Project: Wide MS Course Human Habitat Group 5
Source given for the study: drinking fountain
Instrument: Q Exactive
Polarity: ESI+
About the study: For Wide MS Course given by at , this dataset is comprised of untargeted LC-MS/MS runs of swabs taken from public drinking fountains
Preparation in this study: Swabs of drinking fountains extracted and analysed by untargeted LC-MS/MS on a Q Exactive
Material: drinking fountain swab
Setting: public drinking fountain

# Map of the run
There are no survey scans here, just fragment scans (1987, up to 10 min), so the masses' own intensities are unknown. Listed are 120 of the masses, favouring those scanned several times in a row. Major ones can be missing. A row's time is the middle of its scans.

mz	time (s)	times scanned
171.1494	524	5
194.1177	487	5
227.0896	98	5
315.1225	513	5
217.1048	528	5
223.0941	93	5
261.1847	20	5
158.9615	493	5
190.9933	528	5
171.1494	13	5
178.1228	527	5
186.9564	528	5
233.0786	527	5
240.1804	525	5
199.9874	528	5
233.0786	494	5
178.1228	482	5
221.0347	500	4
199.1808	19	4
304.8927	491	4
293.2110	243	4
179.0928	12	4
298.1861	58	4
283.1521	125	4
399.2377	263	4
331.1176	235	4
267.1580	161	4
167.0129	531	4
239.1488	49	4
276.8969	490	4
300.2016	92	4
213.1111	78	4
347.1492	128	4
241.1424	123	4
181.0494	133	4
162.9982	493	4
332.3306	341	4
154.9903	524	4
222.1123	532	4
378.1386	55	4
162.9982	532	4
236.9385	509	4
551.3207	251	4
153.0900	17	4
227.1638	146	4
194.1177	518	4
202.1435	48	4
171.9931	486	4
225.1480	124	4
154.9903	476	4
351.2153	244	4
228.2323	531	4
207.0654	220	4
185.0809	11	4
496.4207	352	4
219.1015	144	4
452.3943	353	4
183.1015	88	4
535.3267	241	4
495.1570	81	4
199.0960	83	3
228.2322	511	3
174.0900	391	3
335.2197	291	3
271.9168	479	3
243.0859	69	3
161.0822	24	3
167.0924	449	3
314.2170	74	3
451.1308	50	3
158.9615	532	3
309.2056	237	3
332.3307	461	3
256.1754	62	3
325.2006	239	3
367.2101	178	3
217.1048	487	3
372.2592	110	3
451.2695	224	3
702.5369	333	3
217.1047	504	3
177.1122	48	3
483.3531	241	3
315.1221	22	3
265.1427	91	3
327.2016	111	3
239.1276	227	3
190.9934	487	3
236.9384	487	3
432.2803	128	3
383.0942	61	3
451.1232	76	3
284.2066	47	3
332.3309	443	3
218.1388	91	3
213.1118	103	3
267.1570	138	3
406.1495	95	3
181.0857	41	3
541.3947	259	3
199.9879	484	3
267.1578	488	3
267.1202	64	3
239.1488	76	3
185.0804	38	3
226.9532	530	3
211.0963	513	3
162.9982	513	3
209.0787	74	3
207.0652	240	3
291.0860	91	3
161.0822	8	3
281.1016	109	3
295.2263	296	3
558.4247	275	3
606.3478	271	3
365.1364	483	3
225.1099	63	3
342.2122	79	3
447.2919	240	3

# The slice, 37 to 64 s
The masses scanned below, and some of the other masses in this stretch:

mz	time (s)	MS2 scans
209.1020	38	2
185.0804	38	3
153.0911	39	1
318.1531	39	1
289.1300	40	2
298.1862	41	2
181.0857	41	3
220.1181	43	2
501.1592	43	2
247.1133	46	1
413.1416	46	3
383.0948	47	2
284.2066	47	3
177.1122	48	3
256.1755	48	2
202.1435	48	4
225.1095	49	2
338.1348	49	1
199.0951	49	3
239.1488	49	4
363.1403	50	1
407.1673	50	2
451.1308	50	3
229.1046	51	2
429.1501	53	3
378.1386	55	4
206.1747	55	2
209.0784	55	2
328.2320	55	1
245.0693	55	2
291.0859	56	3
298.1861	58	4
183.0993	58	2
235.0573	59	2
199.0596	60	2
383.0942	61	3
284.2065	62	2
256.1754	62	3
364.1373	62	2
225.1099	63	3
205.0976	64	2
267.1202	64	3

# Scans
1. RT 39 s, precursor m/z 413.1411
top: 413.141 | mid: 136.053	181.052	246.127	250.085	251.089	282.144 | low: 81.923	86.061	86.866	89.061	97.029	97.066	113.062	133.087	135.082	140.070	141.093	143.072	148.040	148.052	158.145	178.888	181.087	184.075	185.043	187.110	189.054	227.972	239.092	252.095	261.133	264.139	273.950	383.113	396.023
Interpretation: The ion is C17H26NaO10+. This scan alone may not settle the call.

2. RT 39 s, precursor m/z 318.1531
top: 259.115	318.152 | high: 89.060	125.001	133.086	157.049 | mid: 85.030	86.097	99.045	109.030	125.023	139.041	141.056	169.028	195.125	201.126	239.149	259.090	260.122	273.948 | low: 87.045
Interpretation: Small ions: 125.023 C6H5O3+, 89.060 C4H9O2+, 86.097 C5H12N+. Commonly read as 89.060 (polyethylene glycol unit), though other structures fit.

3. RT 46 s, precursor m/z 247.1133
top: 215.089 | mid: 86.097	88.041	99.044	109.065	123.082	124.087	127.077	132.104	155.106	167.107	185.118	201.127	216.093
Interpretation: Small ions: 109.065 C7H9O+, 99.044 C5H7O2+, 86.097 C5H12N+.

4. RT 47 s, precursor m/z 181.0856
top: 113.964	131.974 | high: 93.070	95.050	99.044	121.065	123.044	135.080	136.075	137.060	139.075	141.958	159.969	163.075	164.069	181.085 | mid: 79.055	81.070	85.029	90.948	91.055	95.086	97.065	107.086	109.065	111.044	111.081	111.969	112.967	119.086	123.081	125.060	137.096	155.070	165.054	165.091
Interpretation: Ion formula probably C10H13O3+.
Assigned peaks: 79.055 C6H7+ | 81.070 C6H9+ | 85.029 C4H5O2+ (loss of C6H8O) | 91.055 C7H7+ (loss of C3H6O3) | 93.070 C7H9+ (loss of C3H4O3) | 95.050 C6H7O+ (loss of C4H6O2) | 95.086 C7H11+ (loss of C3H2O3) | 97.065 C6H9O+ (loss of C4H4O2) | 99.044 C5H7O2+ (loss of C5H6O) | 107.086 C8H11+ (loss of C2H2O3) | 109.065 C7H9O+ (loss of C3H4O2) | 111.044 C6H7O2+ (loss of C4H6O) | 111.081 C7H11O+ (loss of C3H2O2) | 119.086 C9H11+ (loss of CH2O3) | 121.065 C8H9O+ (loss of C2H4O2) | 123.044 C7H7O2+ (loss of C3H6O) | 123.081 C8H11O+ (loss of C2H2O2) | 125.060 C7H9O2+ (loss of C3H4O) | 135.080 C9H11O+ (loss of CH2O2) | 137.060 C8H9O2+ (loss of C2H4O) | 137.096 C9H13O+ (loss of CO2) | 139.075 C8H11O2+ (loss of C2H2O) | 155.070 C8H11O3+ (loss of C2H2) | 163.075 C10H11O2+ (loss of H2O) | 165.054 C9H9O3+ (loss of CH4) | 181.085 C10H13O3+ precursor

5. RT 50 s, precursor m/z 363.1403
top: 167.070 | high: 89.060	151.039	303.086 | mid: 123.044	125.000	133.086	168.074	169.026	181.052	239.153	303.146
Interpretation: Likely formula C12H27O10P ([M+H]+, ion C12H28O10P+).
Chance of each structure for C12H27O10P [M+H]+: hexaethylene glycol monophosphate, O=P(O)(O)OCCOCCOCCOCCOCCOCCO: 0.36 | not listed: 0.64
Assigned peaks: 89.060 C4H9O2+ | 123.044 C7H7O2+ | 125.000 C2H6O4P+ | 151.039 C8H7O3+ | 167.070 C9H11O3+ | 169.026 C4H10O5P+

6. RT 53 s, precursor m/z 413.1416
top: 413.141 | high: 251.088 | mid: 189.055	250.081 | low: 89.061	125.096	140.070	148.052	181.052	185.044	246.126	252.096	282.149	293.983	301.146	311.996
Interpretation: Tentatively COc1cc(CC(O)CO)cc(OC)c1OC1OC(CO)C(O)C(O)C1O or a related isomer (C17H26O10, [M+Na]+).
Assigned peaks: 89.061 C4H9O2+ | 125.096 C8H13O+ | 185.044 C8H9O5+ | 189.055 C11H9O3+ | 250.081 C11H15NaO5+• | 251.088 C11H16NaO5+ | 413.141 C17H26NaO10+ precursor

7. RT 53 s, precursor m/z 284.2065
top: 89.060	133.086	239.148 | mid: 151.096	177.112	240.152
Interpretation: [M+NH4]+ of C12H26O6; best candidate, uncertain: 3,6,9,12,15-Pentaoxaheptadecan-1-ol, CCOCCOCCOCCOCCOCCO.
Chance of each structure for C12H26O6 [M+NH4]+: 3,6,9,12,15-Pentaoxaheptadecan-1-ol, CCOCCOCCOCCOCCOCCO: 0.55 | not listed: 0.45
Assigned peaks: 89.060 C4H9O2+ | 151.096 C6H15O4+ | 239.148 C10H23O6+ (loss of C2H7N)

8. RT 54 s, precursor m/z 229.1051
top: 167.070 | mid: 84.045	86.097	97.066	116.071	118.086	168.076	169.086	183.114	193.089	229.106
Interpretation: Ion formula probably C9H18NaO5+. The call may need more than this one scan.

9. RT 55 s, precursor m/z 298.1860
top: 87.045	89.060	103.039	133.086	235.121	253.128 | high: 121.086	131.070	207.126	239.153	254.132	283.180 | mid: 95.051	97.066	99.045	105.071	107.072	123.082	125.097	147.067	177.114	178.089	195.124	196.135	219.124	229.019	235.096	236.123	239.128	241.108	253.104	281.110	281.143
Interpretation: Ion formula probably C12H28NO7+.
Assigned peaks: 87.045 C4H7O2+ | 89.060 C4H9O2+ | 103.039 C4H7O3+ | 105.071 C8H9+ | 121.086 C5H13O3+ | 131.070 C6H11O3+ | 177.114 C11H15NO+• | 207.126 C12H17NO2+• | 253.128 C10H21O7+ (loss of C2H7N)

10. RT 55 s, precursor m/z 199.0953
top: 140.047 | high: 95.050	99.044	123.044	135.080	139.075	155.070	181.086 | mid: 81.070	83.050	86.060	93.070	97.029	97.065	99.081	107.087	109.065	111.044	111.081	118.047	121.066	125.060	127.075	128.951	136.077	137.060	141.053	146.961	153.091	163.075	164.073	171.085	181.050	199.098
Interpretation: Likely formula C10H14O4 ([M+H]+, ion C10H15O4+). This scan alone may not settle the call.
Assigned peaks: 81.070 C6H9+ | 83.050 C5H7O+ | 93.070 C7H9+ | 95.050 C6H7O+ | 97.029 C5H5O2+ | 97.065 C6H9O+ | 99.044 C5H7O2+ | 99.081 C6H11O+ | 109.065 C7H9O+ (loss of C3H6O3) | 111.044 C6H7O2+ (loss of C4H8O2) | 111.081 C7H11O+ (loss of C3H4O3) | 123.044 C7H7O2+ (loss of C3H8O2) | 125.060 C7H9O2+ (loss of C3H6O2) | 127.075 C7H11O2+ (loss of C3H4O2) | 135.080 C9H11O+ (loss of CH2O2 + H2O) | 137.060 C8H9O2+ (loss of C2H6O2) | 139.075 C8H11O2+ (loss of C2H4O2) | 140.047 C7H8O3+• | 153.091 C9H13O2+ (loss of CH2O2) | 155.070 C8H11O3+ (loss of C2H4O) | 163.075 C10H11O2+ (loss of 2 H2O) | 181.086 C10H13O3+ (loss of H2O) | 199.098 C10H15O4+ precursor

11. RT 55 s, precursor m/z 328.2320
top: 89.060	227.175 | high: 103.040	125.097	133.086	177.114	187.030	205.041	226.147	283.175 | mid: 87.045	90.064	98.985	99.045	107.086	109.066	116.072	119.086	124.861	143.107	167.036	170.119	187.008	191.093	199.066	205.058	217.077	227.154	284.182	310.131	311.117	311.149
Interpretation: Ion formula probably C14H34NO7+. This scan alone may not settle the call.

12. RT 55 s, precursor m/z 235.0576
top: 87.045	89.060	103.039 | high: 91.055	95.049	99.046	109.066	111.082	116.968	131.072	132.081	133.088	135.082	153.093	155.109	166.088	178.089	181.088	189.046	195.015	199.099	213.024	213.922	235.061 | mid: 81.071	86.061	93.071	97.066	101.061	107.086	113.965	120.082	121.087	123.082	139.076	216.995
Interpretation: Small ions: 139.076 C8H11O2+, 103.039 C4H7O3+, 95.049 C6H7O+, 93.071 C7H9+, 89.060 C4H9O2+, 87.045 C4H7O2+. Commonly read as 89.060 (polyethylene glycol unit), though other structures fit.

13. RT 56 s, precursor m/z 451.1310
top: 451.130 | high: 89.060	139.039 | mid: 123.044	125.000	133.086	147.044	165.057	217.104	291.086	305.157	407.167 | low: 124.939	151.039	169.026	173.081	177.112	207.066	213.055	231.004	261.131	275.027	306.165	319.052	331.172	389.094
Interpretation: Small ions: 123.044 C7H7O2+, 89.060 C4H9O2+. Commonly read as 89.060 (polyethylene glycol unit), though other structures fit.

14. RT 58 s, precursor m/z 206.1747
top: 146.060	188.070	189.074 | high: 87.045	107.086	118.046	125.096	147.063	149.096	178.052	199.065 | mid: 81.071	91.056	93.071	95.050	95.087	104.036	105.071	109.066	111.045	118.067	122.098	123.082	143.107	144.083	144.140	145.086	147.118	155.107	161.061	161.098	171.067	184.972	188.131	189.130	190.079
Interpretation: Ion formula probably C10H24NO3+. Some main peaks are unassigned, so the spectrum may be mixed.

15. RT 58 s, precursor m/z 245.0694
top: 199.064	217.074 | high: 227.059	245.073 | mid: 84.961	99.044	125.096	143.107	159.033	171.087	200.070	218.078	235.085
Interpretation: Reads as metal adduct ion.

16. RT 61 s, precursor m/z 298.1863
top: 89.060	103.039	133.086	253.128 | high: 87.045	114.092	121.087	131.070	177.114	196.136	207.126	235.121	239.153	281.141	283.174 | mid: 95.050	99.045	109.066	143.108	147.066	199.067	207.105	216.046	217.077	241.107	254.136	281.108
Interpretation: Ion formula probably C12H28NO7+.
Assigned peaks: 87.045 C4H7O2+ | 89.060 C4H9O2+ | 103.039 C4H7O3+ | 131.070 C6H11O3+ | 177.114 C11H15NO+• | 207.126 C12H17NO2+• | 253.128 C10H21O7+ (loss of C2H7N)

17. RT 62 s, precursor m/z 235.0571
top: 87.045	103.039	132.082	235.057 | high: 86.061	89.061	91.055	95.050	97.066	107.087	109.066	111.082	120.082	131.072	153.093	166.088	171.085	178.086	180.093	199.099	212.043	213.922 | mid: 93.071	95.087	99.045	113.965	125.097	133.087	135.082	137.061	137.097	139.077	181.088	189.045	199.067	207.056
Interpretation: Small ions: 103.039 C4H7O3+, 95.050 C6H7O+, 91.055 C7H7+, 87.045 C4H7O2+. Commonly read as 91.055 (benzyl or tropylium), though other structures fit.

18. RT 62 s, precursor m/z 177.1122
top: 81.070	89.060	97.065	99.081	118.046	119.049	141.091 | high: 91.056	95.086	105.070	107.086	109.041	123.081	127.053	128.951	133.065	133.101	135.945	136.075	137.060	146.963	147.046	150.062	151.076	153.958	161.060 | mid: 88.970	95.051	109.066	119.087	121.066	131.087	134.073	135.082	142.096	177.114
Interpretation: The ion is C8H17O4+. Some main peaks are unassigned, so the spectrum may be mixed.

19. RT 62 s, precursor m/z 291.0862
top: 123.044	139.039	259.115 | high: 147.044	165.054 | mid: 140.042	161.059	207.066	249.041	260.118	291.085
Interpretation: Likely epicatechin, Oc1cc(O)c2c(c1)OC(c1ccc(O)c(O)c1)C(O)C2 (C15H14O6, [M+H]+).
Chance of each structure for C15H14O6 [M+H]+: epicatechin, Oc1cc(O)c2c(c1)OC(c1ccc(O)c(O)c1)C(O)C2: 0.82 | Oc1cc(O)c(CC2OC2c2ccc(O)c(O)c2)c(O)c1: 0.03 | not listed: 0.15
Assigned peaks: 123.044 C7H7O2+ | 139.039 C7H7O3+ | 147.044 C9H7O2+ | 161.059 C10H9O2+ | 165.054 C9H9O3+ | 207.066 C11H11O4+ (loss of C4H4O2) | 291.085 C15H15O6+ precursor

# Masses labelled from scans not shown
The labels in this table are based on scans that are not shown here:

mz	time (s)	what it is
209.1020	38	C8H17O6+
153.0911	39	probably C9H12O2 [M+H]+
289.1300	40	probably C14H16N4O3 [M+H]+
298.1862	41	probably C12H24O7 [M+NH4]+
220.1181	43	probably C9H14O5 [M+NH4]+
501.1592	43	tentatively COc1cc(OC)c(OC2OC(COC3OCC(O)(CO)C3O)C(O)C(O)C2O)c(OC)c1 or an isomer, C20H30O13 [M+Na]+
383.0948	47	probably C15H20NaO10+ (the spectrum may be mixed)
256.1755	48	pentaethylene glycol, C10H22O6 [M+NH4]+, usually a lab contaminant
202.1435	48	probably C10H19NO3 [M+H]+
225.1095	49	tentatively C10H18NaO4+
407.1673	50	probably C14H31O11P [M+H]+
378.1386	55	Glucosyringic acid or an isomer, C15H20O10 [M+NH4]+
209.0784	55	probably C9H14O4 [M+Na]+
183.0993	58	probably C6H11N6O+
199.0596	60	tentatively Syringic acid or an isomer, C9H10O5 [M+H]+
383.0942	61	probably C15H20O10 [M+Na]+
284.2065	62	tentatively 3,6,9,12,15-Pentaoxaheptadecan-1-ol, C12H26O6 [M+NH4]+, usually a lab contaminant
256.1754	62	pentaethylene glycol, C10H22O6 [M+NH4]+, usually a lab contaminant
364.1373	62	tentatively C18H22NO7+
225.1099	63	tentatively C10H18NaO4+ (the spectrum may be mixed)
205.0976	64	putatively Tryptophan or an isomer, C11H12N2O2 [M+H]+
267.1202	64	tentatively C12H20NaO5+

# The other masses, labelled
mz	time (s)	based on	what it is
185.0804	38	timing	probably [M+H-H2O]+ of the molecule that gives 220.1181 (C9H14O5)
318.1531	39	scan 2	unknown
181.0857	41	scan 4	tentatively C10H13O3+
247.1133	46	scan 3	unknown
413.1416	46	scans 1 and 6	tentatively COc1cc(CC(O)CO)cc(OC)c1OC1OC(CO)C(O)C(O)C1O or an isomer, C17H26O10 [M+Na]+
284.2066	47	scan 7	tentatively 3,6,9,12,15-Pentaoxaheptadecan-1-ol, C12H26O6 [M+NH4]+, usually a lab contaminant
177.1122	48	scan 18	probably C8H17O4+ (the spectrum may be mixed)
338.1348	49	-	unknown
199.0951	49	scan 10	probably C10H14O4 [M+H]+
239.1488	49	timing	probably [M+H]+ of the molecule that gives 256.1755 (pentaethylene glycol), usually a lab contaminant
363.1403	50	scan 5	probably C12H27O10P [M+H]+
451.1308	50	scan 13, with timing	probably [M+2Na-H]+ of the molecule that gives 407.1673 (C14H31O11P)
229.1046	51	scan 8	tentatively C9H18NaO5+
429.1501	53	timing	probably [M+Na]+ of the molecule that gives 407.1673 (C14H31O11P)
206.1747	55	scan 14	tentatively C10H24NO3+ (the spectrum may be mixed)
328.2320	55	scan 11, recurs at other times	tentatively C14H34NO7+ (perhaps background, or a peak's tail)
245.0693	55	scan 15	probably a metal adduct ion
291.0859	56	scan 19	likely epicatechin, C15H14O6 [M+H]+
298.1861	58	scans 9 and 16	tentatively C12H28NO7+
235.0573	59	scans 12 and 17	unknown

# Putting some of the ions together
- At 43 s, 2 masses probably come from one molecule, C9H14O5: 220.1181 [M+NH4]+ and 185.0804 [M+H-H2O]+.
- At 48 s, 2 masses probably come from one molecule, pentaethylene glycol (C10H22O6), usually a lab contaminant: 256.1755 [M+NH4]+ and 239.1488 [M+H]+.
- At 50 s, 3 masses probably come from one molecule, C14H31O11P: 407.1673 [M+H]+, 429.1501 [M+Na]+ and 451.1308 [M+2Na-H]+.